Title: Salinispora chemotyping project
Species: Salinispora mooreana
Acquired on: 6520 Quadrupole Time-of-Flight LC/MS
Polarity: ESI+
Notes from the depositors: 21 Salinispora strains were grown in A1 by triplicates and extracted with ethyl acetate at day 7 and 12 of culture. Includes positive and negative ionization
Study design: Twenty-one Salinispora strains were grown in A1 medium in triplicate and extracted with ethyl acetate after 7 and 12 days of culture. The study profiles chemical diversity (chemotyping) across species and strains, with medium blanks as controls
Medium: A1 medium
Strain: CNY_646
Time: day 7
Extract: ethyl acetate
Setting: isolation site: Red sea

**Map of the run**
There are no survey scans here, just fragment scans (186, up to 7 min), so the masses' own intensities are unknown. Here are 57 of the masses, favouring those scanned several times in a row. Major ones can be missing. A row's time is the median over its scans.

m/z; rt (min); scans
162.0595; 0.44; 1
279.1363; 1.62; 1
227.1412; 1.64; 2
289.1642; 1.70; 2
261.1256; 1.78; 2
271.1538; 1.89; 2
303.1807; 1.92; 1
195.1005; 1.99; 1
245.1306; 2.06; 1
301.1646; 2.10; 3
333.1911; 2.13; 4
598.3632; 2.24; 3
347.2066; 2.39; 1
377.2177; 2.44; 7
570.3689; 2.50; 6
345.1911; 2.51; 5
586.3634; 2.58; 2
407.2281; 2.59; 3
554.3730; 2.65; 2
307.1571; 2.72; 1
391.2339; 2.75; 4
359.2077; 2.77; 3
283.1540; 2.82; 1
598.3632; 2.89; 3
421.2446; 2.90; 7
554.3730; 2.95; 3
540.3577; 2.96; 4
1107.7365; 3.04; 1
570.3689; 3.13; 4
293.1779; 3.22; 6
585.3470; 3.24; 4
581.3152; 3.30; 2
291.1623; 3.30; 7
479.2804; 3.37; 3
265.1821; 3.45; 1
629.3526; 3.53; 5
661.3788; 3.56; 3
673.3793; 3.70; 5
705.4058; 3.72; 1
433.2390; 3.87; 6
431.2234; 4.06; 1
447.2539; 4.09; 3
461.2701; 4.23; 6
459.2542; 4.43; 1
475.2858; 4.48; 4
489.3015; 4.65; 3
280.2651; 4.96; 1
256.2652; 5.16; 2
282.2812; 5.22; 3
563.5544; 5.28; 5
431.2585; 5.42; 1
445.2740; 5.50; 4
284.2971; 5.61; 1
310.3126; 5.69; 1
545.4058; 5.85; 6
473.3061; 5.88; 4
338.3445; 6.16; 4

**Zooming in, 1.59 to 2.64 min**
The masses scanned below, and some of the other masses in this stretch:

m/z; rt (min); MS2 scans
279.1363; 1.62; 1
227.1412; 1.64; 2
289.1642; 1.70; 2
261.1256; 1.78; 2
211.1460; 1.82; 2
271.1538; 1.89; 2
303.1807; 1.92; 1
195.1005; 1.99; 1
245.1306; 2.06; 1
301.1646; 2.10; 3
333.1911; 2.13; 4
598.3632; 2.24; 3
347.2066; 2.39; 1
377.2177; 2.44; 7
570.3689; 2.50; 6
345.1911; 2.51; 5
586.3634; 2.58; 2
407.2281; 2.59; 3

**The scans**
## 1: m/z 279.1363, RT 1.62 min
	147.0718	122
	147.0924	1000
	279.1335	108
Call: Tentatively alpha-ribazole, Cc1cc2ncn(C3OC(CO)C(O)C3O)c2cc1C (C14H18N2O4, [M+H]+). This scan alone may not settle the call.
Peaks:
- 279.1335 = C14H19N2O4+ precursor
- 147.0924 = C9H11N2+
Possible structures for C14H18N2O4 [M+H]+ (probability):
- alpha-ribazole, Cc1cc2ncn(C3OC(CO)C(O)C3O)c2cc1C, p=0.68
- other, p=0.32

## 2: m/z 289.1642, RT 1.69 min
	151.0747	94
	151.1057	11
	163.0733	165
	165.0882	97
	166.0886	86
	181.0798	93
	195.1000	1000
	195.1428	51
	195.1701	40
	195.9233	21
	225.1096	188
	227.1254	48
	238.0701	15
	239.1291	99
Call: Ion C10H21N6O4+, likely [M+H]+ of C10H20N6O4; structure open.
Peaks:
- 227.1254 = C8H15N6O2+ (loss of C2H6O2)
- 225.1096 = C8H13N6O2+
- 163.0733 = C8H9N3O+•
Possible structures for C10H20N6O4 [M+H]+ (probability):
- COCNc1nc(NCOC)nc(N(CO)COC)n1, p=0.33
- COCN(CO)c1nc(N)nc(N(COC)COC)n1, p=0.23
- other, p=0.44

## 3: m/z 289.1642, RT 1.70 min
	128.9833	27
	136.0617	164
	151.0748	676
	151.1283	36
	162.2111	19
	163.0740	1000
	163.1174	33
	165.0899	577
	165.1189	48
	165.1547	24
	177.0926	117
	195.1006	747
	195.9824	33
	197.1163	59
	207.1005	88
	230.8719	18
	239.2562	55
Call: Ion C10H21N6O4+, likely [M+H]+ of C10H20N6O4; structure open. Class: Organooxygen compounds. This scan alone may not settle the call.
Peaks:
- 195.1006 = C9H13N3O2+•
- 165.0899 = C8H11N3O+•
- 163.0740 = C8H9N3O+•
- 136.0617 = C5H6N5+
Possible structures for C10H20N6O4 [M+H]+ (probability):
- COCNc1nc(NCOC)nc(N(CO)COC)n1, p=0.24
- COCN(CO)c1nc(N)nc(N(COC)COC)n1, p=0.16
- other, p=0.60

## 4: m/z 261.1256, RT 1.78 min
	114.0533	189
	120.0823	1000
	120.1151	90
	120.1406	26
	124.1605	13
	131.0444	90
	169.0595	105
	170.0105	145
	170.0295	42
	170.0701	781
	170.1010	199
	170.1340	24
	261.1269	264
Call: Ion formula C14H17N2O3+; adduct and structure open. This scan alone may not settle the call.

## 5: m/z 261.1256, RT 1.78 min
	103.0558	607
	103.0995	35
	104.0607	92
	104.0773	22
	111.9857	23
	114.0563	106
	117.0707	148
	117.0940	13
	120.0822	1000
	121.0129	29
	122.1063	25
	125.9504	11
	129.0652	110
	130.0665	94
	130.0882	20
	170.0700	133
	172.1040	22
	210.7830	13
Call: Ion formula C14H17N2O3+; adduct and structure open. This scan alone may not settle the call.

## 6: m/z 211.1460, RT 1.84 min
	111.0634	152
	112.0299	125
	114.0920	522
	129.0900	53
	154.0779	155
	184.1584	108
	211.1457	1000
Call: By mass alone: 114.0920 C6H12NO+. Formula candidates: C11H19N2O2+, score 0.09. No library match.

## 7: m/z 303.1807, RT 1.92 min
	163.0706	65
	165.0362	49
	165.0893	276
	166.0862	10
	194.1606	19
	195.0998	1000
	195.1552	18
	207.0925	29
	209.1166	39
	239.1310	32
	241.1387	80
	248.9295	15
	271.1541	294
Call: Best ion formula, uncertain: C11H23N6O4+.
Peaks:
- 241.1387 = C9H17N6O2+ (loss of C2H6O2)
- 195.0998 = C9H13N3O2+•
- 163.0706 = C5H11N2O4+

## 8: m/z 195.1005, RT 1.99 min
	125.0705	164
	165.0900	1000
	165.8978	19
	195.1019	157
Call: Best ion formula, uncertain: C9H16NaO3+. This scan alone may not settle the call.

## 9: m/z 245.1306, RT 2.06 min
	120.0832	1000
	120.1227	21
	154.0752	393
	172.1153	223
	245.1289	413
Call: Best ion formula, uncertain: C14H17N2O2+. This scan alone may not settle the call. Much of the strong signal is not assigned to this ion.

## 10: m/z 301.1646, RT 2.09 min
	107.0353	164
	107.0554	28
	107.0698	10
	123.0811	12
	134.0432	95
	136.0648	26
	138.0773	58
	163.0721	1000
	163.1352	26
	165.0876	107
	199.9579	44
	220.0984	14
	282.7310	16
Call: Ion C11H21N6O4+, likely [M+H]+ of C11H20N6O4; structure open. This scan alone may not settle the call.
Peaks:
- 138.0773 = C5H8N5+
- 107.0353 = C4H3N4+
Possible structures (probability):
- COCNc1nc(N(CO)COC)nc(N(CO)COC)n1 as [M+H-H2O]+, p=0.15
- COCNc1nc(NC(C)=O)nc(N(COC)COC)n1 as [M+H]+, p=0.06
- COCN(CO)c1nc(NCO)nc(N(COC)COC)n1 as [M+H-H2O]+, p=0.05
- COCNc1nc(N(C)COC)nc(N(C=O)COC)n1 as [M+H]+, p=0.03
- other, p=0.71

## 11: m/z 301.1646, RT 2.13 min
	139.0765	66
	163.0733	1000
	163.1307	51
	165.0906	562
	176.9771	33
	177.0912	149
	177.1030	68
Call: Ion C11H21N6O4+, likely [M+H]+ of C11H20N6O4; structure open. This scan alone may not settle the call.
Peaks:
- 163.0733 = C6H7N6+
Possible structures (probability):
- COCNc1nc(N(CO)COC)nc(N(CO)COC)n1 as [M+H-H2O]+, p=0.15
- COCNc1nc(NC(C)=O)nc(N(COC)COC)n1 as [M+H]+, p=0.06
- COCN(CO)c1nc(NCO)nc(N(COC)COC)n1 as [M+H-H2O]+, p=0.05
- COCNc1nc(N(C)COC)nc(N(C=O)COC)n1 as [M+H]+, p=0.03
- other, p=0.71

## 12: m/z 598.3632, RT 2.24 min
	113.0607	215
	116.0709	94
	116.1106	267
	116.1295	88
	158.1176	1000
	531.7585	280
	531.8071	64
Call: By mass alone: 116.0709 C5H10NO2+, 113.0607 C6H9O2+. Formula: undetermined. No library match.

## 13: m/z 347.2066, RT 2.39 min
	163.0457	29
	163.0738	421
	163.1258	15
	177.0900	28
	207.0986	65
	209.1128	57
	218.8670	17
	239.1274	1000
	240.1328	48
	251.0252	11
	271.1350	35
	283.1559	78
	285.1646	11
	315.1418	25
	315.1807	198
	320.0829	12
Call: Tentatively COCNc1nc(N(COC)COC)nc(N(COC)COC)n1 (C13H26N6O5, [M+H]+).
Peaks:
- 239.1274 = C11H17N3O3+•
- 209.1128 = C7H17N2O5+
- 207.0986 = C7H15N2O5+
- 163.0738 = C8H9N3O+•
Possible structures for C13H26N6O5 [M+H]+ (probability):
- COCNc1nc(N(COC)COC)nc(N(COC)COC)n1, p=0.68
- other, p=0.32

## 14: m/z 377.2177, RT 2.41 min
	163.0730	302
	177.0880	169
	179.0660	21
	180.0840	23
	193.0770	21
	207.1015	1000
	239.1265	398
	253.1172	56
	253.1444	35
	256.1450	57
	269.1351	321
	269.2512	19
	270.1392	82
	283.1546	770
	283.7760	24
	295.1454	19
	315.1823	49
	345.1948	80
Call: Likely COCN(CO)c1nc(N(COC)COC)nc(N(COC)COC)n1 (C14H28N6O6, [M+H]+).
Peaks:
- 269.1351 = C12H19N3O4+•
- 253.1172 = C12H17N2O4+
- 163.0730 = C6H7N6+
Possible structures for C14H28N6O6 [M+H]+ (probability):
- COCN(CO)c1nc(N(COC)COC)nc(N(COC)COC)n1, p=0.76
- COCN(COC)c1nc(N(COC)COC)nc(N(COC)OC)n1, p=0.05
- other, p=0.19

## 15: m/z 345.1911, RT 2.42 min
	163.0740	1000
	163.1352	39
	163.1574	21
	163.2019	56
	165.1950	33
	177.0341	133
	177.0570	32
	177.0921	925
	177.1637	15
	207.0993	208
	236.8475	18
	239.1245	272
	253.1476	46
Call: Best ion formula, uncertain: C13H25N6O5+. May be an in-source fragment.
Peaks:
- 239.1245 = C9H15N6O2+
- 207.0993 = C10H13N3O2+•

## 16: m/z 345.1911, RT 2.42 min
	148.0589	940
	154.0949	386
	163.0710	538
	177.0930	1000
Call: Best ion formula, uncertain: C13H25N6O5+. May be an in-source fragment.
Peaks:
- 163.0710 = C5H11N2O4+

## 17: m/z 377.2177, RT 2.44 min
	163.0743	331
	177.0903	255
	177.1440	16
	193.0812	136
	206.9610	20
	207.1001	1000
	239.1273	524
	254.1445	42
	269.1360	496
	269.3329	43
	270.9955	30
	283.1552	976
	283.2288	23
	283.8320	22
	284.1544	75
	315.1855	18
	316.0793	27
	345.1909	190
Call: Likely COCN(CO)c1nc(N(COC)COC)nc(N(COC)COC)n1 (C14H28N6O6, [M+H]+).
Peaks:
- 284.1544 = C8H22N5O6+ (loss of C6H7N)
- 269.1360 = C12H19N3O4+•
- 254.1445 = C7H20N5O5+
- 193.0812 = C6H13N2O5+
- 163.0743 = C10H11O2+
Possible structures for C14H28N6O6 [M+H]+ (probability):
- COCN(CO)c1nc(N(COC)COC)nc(N(COC)COC)n1, p=0.77
- COCN(COC)c1nc(N(COC)COC)nc(N(COC)OC)n1, p=0.05
- other, p=0.18

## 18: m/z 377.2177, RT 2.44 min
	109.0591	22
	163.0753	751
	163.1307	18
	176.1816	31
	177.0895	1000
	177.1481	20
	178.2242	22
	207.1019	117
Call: [M+H]+ of C14H28N6O6; probably COCN(CO)c1nc(N(COC)COC)nc(N(COC)COC)n1 or a near isomer.
Peaks:
- 163.0753 = C10H11O2+
Possible structures for C14H28N6O6 [M+H]+ (probability):
- COCN(CO)c1nc(N(COC)COC)nc(N(COC)COC)n1, p=0.48
- COCN(COC)c1nc(N(COC)COC)nc(N(COC)OC)n1, p=0.09
- other, p=0.43

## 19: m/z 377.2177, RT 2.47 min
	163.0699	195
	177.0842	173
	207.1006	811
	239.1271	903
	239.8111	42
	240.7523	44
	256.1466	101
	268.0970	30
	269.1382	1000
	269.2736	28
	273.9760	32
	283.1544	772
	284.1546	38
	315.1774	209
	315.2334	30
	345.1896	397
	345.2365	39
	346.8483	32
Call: Likely COCN(CO)c1nc(N(COC)COC)nc(N(COC)COC)n1 (C14H28N6O6, [M+H]+).
Peaks:
- 345.1896 = C13H25N6O5+ (loss of CH4O)
- 315.1774 = C12H23N6O4+ (loss of C2H6O2)
- 269.1382 = C12H19N3O4+•
Possible structures for C14H28N6O6 [M+H]+ (probability):
- COCN(CO)c1nc(N(COC)COC)nc(N(COC)COC)n1, p=0.76
- COCN(COC)c1nc(N(COC)COC)nc(N(COC)OC)n1, p=0.05
- other, p=0.19

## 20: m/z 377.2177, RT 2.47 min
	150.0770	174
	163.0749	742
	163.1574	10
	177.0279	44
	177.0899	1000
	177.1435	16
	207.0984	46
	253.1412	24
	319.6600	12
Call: Likely COCN(CO)c1nc(N(COC)COC)nc(N(COC)COC)n1 (C14H28N6O6, [M+H]+).
Peaks:
- 163.0749 = C10H11O2+
Possible structures for C14H28N6O6 [M+H]+ (probability):
- COCN(CO)c1nc(N(COC)COC)nc(N(COC)COC)n1, p=0.79
- COCN(COC)c1nc(N(COC)COC)nc(N(COC)OC)n1, p=0.05
- other, p=0.16

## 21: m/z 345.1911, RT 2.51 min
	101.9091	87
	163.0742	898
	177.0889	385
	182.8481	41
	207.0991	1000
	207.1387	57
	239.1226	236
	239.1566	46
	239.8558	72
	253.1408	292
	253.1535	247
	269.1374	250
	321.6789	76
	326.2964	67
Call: Best ion formula, uncertain: C13H25N6O5+. May be an in-source fragment.
Peaks:
- 269.1374 = C12H19N3O4+•
- 253.1535 = C11H19N5O2+•
- 253.1408 = C10H17N6O2+ (loss of C3H8O3)
- 207.0991 = C10H13N3O2+•
- 177.0889 = C7H9N6+

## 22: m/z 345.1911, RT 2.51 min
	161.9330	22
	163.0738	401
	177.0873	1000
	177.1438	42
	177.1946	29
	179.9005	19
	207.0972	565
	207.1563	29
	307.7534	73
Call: Best ion formula, uncertain: C13H25N6O5+. May be an in-source fragment.
Peaks:
- 207.0972 = C7H15N2O5+
- 163.0738 = C8H9N3O+•

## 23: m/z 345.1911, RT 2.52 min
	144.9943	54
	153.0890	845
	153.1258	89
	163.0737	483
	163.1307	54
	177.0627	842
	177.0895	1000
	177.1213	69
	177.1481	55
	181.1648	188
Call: Best ion formula, uncertain: C13H25N6O5+. May be an in-source fragment.
Peaks:
- 177.1481 = C9H21O3+
- 163.0737 = C8H9N3O+•

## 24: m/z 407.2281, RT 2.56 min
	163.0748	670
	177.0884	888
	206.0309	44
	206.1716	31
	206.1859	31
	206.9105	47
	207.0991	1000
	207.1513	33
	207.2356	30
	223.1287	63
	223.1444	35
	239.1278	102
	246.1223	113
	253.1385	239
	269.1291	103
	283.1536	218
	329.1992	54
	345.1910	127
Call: Ion C15H31N6O7+, likely [M+H]+ of C15H30N6O7; structure open.
Peaks:
- 283.1536 = C13H21N3O4+•
- 253.1385 = C9H21N2O6+
- 246.1223 = C13H16N3O2+
- 207.0991 = C8H11N6O+
- 206.0309 = C7H4N5O3+
- 177.0884 = C7H9N6+
- 163.0748 = C10H11O2+
Possible structures for C15H30N6O7 [M+H]+ (probability):
- COCOCN(COC)c1nc(N(CO)COC)nc(N(COC)COC)n1, p=0.49
- other, p=0.51

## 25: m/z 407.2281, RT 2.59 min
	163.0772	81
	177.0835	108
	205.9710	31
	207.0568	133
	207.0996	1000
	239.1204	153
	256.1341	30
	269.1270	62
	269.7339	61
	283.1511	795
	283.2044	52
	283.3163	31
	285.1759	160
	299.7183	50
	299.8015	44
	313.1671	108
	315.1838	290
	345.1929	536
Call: Ion C15H31N6O7+, likely [M+H]+ of C15H30N6O7; structure open. This scan alone may not settle the call.
Peaks:
- 285.1759 = C9H25N4O6+
- 283.1511 = C10H23N2O7+
Possible structures for C15H30N6O7 [M+H]+ (probability):
- COCOCN(COC)c1nc(N(CO)COC)nc(N(COC)COC)n1, p=0.31
- other, p=0.69

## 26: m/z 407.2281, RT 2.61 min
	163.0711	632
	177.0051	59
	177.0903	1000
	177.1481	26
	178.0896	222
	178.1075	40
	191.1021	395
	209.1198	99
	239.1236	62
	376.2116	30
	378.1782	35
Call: Best ion formula, uncertain: C15H31N6O7+. This scan alone may not settle the call.
Peaks:
- 239.1236 = C8H19N2O6+
- 191.1021 = C7H15N2O4+
- 177.0903 = C11H13O2+
- 163.0711 = C5H11N2O4+
Possible structures for C15H30N6O7 [M+H]+ (probability):
- COCOCN(COC)c1nc(N(CO)COC)nc(N(COC)COC)n1, p=0.31
- other, p=0.69

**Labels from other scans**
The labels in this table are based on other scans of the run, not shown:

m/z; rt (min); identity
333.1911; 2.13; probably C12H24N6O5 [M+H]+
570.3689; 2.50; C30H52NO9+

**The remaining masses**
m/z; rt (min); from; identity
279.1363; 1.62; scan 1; tentatively alpha-ribazole, C14H18N2O4 [M+H]+
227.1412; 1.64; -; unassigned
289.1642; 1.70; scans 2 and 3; probably C10H20N6O4 [M+H]+
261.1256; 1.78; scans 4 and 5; probably C14H17N2O3+
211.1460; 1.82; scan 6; unassigned
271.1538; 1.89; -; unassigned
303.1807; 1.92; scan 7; tentatively C11H23N6O4+
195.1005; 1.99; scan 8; tentatively C9H16NaO3+
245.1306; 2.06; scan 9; tentatively C14H17N2O2+ (the spectrum may be mixed)
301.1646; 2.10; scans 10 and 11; probably C11H20N6O4 [M+H]+
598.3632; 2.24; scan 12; unassigned
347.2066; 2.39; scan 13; tentatively COCNc1nc(N(COC)COC)nc(N(COC)COC)n1, C13H26N6O5 [M+H]+, usually a lab contaminant
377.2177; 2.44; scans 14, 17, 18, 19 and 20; likely COCN(CO)c1nc(N(COC)COC)nc(N(COC)COC)n1, C14H28N6O6 [M+H]+, usually a lab contaminant
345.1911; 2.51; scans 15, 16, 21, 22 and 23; tentatively C13H25N6O5+
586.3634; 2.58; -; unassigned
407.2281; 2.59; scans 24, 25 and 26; probably C15H30N6O7 [M+H]+